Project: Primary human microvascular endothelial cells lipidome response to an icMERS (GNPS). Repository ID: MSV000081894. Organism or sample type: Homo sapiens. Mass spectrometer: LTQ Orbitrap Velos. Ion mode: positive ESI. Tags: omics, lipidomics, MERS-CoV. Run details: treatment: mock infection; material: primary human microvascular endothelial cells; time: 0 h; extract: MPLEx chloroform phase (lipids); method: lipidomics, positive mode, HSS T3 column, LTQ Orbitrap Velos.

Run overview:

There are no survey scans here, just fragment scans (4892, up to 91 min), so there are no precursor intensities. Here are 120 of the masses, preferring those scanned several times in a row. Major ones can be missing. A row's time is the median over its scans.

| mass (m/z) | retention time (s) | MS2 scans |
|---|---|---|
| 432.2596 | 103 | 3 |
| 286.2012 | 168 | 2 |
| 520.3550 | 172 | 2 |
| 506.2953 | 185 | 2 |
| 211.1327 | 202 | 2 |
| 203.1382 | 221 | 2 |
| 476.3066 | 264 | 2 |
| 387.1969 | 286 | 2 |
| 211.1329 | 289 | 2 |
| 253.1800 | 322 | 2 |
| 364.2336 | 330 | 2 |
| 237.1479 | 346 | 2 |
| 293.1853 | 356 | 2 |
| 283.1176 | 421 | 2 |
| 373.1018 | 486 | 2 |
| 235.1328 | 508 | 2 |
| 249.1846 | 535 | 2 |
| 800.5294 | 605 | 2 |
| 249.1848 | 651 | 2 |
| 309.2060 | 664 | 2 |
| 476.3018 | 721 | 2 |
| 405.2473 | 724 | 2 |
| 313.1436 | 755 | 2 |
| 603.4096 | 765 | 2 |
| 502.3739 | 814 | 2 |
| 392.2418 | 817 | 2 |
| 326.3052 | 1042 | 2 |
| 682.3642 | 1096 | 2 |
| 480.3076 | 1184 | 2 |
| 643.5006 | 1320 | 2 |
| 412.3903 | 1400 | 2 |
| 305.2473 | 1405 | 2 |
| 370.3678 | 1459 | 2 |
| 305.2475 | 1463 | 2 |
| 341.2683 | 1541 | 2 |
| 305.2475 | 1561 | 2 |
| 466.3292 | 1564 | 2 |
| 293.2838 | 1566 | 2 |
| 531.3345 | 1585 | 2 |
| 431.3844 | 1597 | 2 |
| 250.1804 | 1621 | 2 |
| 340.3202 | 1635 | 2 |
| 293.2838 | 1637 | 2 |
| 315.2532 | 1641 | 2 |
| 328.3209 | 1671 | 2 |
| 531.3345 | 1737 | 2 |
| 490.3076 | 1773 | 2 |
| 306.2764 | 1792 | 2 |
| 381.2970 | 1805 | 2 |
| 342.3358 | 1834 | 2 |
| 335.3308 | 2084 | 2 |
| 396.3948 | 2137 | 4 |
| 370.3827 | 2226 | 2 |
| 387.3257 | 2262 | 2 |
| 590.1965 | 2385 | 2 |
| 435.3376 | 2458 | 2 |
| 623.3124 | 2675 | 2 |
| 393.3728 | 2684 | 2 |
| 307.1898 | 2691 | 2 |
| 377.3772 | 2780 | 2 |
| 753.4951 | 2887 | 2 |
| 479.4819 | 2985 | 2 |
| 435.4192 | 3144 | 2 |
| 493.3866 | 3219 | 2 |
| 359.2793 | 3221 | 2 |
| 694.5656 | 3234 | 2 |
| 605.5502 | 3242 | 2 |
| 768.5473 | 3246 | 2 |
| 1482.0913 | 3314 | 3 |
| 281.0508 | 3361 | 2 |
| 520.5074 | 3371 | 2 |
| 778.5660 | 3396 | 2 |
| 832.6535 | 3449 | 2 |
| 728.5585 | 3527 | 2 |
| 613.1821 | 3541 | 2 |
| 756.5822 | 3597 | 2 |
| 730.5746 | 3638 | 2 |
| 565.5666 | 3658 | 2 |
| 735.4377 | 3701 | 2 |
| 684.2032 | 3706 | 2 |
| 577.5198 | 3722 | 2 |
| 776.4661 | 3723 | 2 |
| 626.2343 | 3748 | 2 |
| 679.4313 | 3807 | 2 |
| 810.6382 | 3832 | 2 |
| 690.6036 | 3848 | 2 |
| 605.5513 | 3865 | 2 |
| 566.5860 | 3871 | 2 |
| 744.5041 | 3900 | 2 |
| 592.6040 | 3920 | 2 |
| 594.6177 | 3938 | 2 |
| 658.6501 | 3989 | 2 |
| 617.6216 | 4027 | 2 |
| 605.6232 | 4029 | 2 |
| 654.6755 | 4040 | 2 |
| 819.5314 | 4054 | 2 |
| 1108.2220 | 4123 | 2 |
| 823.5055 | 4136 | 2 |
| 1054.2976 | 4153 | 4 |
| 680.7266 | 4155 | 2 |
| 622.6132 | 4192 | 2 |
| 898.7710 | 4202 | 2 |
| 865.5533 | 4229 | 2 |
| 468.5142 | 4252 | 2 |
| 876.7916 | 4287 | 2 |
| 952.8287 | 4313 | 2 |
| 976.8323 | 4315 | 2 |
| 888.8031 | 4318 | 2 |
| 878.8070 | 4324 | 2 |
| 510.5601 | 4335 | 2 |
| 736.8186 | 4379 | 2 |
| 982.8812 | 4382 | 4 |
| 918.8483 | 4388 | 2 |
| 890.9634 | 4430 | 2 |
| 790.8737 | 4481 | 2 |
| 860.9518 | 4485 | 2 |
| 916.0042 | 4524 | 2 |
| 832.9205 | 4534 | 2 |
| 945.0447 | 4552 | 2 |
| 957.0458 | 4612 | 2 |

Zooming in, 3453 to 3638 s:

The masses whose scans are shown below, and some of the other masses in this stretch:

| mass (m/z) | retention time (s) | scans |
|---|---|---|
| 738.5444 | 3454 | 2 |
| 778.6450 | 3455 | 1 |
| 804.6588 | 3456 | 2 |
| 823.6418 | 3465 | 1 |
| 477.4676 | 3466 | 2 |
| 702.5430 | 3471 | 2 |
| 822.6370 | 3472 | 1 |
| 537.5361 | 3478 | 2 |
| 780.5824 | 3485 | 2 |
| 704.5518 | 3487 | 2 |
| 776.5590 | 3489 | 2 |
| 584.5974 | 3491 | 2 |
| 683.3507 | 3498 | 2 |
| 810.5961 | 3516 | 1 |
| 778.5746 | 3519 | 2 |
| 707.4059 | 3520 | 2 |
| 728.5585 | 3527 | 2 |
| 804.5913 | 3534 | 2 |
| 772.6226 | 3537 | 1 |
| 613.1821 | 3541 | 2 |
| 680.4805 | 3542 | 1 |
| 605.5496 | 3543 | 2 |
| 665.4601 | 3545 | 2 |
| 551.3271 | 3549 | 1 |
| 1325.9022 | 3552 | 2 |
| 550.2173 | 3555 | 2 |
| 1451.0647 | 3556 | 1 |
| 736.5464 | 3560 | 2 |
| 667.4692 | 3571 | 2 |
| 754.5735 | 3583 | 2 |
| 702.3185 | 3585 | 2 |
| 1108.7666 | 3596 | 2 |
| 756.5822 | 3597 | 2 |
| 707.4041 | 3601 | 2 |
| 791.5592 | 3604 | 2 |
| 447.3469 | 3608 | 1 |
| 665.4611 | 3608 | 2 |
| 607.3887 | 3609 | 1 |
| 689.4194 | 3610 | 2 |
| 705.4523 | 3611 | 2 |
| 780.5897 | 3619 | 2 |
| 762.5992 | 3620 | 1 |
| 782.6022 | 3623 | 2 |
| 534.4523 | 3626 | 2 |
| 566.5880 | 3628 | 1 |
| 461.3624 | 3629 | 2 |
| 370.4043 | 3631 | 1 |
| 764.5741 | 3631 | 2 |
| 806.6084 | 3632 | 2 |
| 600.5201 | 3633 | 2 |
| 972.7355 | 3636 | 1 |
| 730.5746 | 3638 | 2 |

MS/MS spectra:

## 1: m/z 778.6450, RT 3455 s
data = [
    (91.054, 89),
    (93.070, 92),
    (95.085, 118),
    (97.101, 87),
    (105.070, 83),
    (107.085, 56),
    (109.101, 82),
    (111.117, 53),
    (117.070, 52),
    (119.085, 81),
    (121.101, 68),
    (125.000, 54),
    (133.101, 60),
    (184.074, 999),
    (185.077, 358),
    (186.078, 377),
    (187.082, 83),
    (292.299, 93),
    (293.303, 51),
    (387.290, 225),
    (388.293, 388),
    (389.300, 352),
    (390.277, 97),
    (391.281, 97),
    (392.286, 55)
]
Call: Small ions: 133.101 C10H13+, 121.101 C9H13+, 119.085 C9H11+, 117.070 C9H9+, 111.117 C8H15+, 109.101 C8H13+, 107.085 C8H11+, 105.070 C8H9+, 97.101 C7H13+, 95.085 C7H11+, 93.070 C7H9+, 91.054 C7H7+.

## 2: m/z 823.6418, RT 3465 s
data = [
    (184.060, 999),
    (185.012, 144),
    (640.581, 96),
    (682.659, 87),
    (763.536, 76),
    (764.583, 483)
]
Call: Tentatively the lipid PC O-40:5 (C48H88NO7P, [M+H]+). The selected precursor is its M+1 isotope peak. Estimated probability 0.62.

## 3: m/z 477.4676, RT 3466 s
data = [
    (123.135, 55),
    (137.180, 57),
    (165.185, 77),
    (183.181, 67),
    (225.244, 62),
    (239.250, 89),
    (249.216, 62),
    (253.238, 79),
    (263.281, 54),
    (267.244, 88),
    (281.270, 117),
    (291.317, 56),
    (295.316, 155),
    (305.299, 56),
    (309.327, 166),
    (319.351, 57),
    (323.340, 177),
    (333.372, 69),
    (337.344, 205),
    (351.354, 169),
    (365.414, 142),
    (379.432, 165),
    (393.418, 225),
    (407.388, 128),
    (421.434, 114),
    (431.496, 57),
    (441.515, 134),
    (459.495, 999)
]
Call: Composition C32H61O2+; not identified further. A better scan would help confirm this. Some main peaks are unassigned, so the spectrum may be mixed.

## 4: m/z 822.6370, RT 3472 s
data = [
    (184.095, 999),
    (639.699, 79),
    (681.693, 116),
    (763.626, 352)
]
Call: Tentative composition C48H89NO7P+. A better scan would help confirm this.

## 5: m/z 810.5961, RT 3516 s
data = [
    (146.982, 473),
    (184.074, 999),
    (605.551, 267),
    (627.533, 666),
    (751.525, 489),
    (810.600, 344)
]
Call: Tentative composition C44H86NNaO8P+. A better scan would help confirm this. Estimated probability 0.80.
Annotated peaks:
- 810.600 precursor
- 751.525 C41H77NaO8P+ loss of C3H9N
- 146.982 C2H5NaO4P+

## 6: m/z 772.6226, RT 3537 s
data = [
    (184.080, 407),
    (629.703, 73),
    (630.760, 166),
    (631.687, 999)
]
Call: Tentative composition C44H87NO7P+. Some main peaks are unassigned, so the spectrum may be mixed.

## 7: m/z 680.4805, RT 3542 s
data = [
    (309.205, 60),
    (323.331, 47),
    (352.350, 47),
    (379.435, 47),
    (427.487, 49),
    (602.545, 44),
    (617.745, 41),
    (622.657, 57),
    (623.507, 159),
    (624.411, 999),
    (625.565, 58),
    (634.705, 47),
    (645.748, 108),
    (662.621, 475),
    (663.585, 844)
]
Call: Tentative composition C42H67NO4P+. Another ion of the same compound would help confirm this. Some main peaks are unassigned, so the spectrum may be mixed.

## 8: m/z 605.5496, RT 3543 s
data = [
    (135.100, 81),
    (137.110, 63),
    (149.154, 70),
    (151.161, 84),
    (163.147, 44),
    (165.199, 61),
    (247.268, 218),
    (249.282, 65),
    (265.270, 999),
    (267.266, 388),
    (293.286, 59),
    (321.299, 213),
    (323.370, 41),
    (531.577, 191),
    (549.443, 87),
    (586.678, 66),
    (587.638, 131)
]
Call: Composition C39H73O4+; not identified further. A better scan would help confirm this. Some main peaks are unassigned, so the spectrum may be mixed.

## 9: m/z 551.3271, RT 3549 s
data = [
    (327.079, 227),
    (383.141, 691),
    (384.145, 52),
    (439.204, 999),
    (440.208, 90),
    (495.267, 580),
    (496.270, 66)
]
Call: Tentatively bis(2,4-ditert-butylphenyl) phenyl phosphate, CC(C)(C)c1ccc(OP(=O)(Oc2ccccc2)Oc2ccc(C(C)(C)C)cc2C(C)(C)C)c(C(C)(C)C)c1 (C34H47O4P, [M+H]+). Estimated probability 0.55.
Chance of each structure for C34H47O4P [M+H]+:
- bis(2,4-ditert-butylphenyl) phenyl phosphate, CC(C)(C)c1ccc(OP(=O)(Oc2ccccc2)Oc2ccc(C(C)(C)C)cc2C(C)(C)C)c(C(C)(C)C)c1 0.55
- none of these 0.45
Annotated peaks:
- 495.267 C30H40O4P+ loss of C4H8
- 439.204 C26H32O4P+
- 383.141 C22H24O4P+
- 327.079 C18H16O4P+

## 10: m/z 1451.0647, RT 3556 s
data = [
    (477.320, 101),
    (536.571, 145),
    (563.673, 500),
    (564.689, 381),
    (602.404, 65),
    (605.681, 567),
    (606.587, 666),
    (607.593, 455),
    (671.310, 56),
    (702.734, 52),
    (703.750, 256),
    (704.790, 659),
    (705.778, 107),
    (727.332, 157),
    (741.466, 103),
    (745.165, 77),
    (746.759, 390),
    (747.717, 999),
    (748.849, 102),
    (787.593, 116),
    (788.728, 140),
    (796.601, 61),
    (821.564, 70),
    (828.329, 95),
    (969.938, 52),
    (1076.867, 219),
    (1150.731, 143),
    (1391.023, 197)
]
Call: Tentative composition C79H154NO17P2+. A better scan would help confirm this. Some main peaks are unassigned, so the spectrum may be mixed.

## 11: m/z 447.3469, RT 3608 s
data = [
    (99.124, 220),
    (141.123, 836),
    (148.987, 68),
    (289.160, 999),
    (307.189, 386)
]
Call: Tentative composition C28H47O4+. Some main peaks are unassigned, so the spectrum may be mixed.

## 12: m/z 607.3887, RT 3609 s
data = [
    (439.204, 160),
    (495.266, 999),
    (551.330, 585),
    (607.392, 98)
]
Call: Ion C38H56O4P+, likely [M+H]+ of C38H55O4P; structure open. Estimated probability 0.86.
Chance of each structure for C38H55O4P [M+H]+:
- CC(C)(C)c1ccc(OP(=O)(Oc2ccc(C(C)(C)C)cc2C(C)(C)C)Oc2ccc(C(C)(C)C)cc2C(C)(C)C)cc1 (in silico) 0.16
- (2-tert-butylphenyl) bis(2,4-ditert-butylphenyl) phosphate, CC(C)(C)c1ccc(OP(=O)(Oc2ccccc2C(C)(C)C)Oc2ccc(C(C)(C)C)cc2C(C)(C)C)c(C(C)(C)C)c1 0.04
- none of these 0.80
Annotated peaks:
- 607.392 precursor
- 551.330 C34H48O4P+ loss of C4H8
- 495.266 C30H40O4P+
- 439.204 C26H32O4P+

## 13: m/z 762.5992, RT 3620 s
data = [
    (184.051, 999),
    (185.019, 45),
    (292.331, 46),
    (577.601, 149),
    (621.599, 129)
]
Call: Tentatively the lipid PC 34:0 (C42H84NO8P, [M+H]+). A better scan would help confirm this. Estimated probability 0.69.

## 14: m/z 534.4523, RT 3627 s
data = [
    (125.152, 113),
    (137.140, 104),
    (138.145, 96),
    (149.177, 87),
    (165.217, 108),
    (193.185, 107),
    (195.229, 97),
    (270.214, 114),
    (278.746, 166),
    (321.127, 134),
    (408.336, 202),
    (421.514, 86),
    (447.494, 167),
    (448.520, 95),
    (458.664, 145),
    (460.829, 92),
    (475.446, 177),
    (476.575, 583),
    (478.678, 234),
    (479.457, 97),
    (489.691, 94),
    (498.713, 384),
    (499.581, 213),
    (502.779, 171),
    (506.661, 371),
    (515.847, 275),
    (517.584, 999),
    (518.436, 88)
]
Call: Composition C33H60NO4+; not identified further. A better scan would help confirm this.

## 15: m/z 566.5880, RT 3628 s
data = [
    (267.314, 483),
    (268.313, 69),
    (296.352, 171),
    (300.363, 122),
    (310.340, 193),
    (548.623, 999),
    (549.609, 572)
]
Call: Composition C37H76NO2+; not identified further. A better scan would help confirm this.

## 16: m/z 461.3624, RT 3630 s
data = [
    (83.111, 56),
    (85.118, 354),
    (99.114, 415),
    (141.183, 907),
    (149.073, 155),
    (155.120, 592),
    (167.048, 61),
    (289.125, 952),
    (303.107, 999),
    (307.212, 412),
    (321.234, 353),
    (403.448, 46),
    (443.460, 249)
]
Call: Composition C29H49O4+; not identified further. A better scan would help confirm this. Some main peaks are unassigned, so the spectrum may be mixed.

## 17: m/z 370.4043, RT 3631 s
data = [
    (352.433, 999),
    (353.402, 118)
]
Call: Tentative composition C24H52NO+.

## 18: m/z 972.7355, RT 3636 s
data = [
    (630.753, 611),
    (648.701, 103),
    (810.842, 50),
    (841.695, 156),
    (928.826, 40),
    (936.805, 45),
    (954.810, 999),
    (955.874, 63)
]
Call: Tentative composition C54H102NO13+. A better scan would help confirm this.

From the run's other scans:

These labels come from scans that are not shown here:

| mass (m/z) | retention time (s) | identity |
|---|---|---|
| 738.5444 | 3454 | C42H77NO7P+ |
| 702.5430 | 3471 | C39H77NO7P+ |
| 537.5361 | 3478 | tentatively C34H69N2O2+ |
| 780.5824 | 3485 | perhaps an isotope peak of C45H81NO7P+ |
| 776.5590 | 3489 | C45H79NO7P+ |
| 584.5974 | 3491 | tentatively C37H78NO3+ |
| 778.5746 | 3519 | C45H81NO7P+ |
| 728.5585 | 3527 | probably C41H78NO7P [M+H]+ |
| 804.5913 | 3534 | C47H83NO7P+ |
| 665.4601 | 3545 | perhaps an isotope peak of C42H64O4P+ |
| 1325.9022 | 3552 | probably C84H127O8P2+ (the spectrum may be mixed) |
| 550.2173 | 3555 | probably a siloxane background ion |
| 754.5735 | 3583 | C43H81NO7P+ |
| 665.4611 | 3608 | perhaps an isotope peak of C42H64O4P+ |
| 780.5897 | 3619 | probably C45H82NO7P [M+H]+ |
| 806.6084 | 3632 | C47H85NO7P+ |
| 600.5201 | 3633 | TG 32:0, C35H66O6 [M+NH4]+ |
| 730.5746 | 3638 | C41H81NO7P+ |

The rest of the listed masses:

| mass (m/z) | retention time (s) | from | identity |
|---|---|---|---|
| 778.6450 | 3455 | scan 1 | unassigned |
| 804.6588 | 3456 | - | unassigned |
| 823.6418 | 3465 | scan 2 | perhaps an isotope peak of C48H89NO7P+ |
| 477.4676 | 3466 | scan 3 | probably C32H61O2+ (the spectrum may be mixed) |
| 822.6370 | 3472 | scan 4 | tentatively C48H89NO7P+ |
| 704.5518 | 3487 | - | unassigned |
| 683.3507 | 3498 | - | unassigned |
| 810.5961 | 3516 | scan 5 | tentatively C44H86NNaO8P+ |
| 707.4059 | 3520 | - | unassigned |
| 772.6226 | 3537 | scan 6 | tentatively C44H87NO7P+ (the spectrum may be mixed) |
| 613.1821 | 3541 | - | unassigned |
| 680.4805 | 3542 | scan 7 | tentatively C42H67NO4P+ (the spectrum may be mixed) |
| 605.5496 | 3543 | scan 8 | probably C39H73O4+ (the spectrum may be mixed) |
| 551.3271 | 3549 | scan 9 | tentatively bis(2,4-ditert-butylphenyl) phenyl phosphate, C34H47O4P [M+H]+, usually a lab contaminant |
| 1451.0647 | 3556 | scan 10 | tentatively C79H154NO17P2+ (the spectrum may be mixed) |
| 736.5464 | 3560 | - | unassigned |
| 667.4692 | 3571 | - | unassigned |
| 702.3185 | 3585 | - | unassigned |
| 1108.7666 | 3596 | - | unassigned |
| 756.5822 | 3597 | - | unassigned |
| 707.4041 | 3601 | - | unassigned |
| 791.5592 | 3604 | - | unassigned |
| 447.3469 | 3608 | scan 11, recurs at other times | tentatively C28H47O4+ (the spectrum may be mixed) (perhaps background, or a peak's tail) |
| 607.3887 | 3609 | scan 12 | probably C38H55O4P [M+H]+ |
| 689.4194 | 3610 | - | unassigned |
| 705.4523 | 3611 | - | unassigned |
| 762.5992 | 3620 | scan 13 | tentatively PC 34:0, C42H84NO8P [M+H]+ |
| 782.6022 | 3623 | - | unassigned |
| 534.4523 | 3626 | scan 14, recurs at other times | probably C33H60NO4+ (perhaps background, or a peak's tail) |
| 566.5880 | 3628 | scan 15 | probably C37H76NO2+ |
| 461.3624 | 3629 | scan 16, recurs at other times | probably C29H49O4+ (the spectrum may be mixed) (perhaps background, or a peak's tail) |
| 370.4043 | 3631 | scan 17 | tentatively C24H52NO+ |
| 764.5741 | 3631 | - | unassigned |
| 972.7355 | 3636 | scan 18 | tentatively C54H102NO13+ |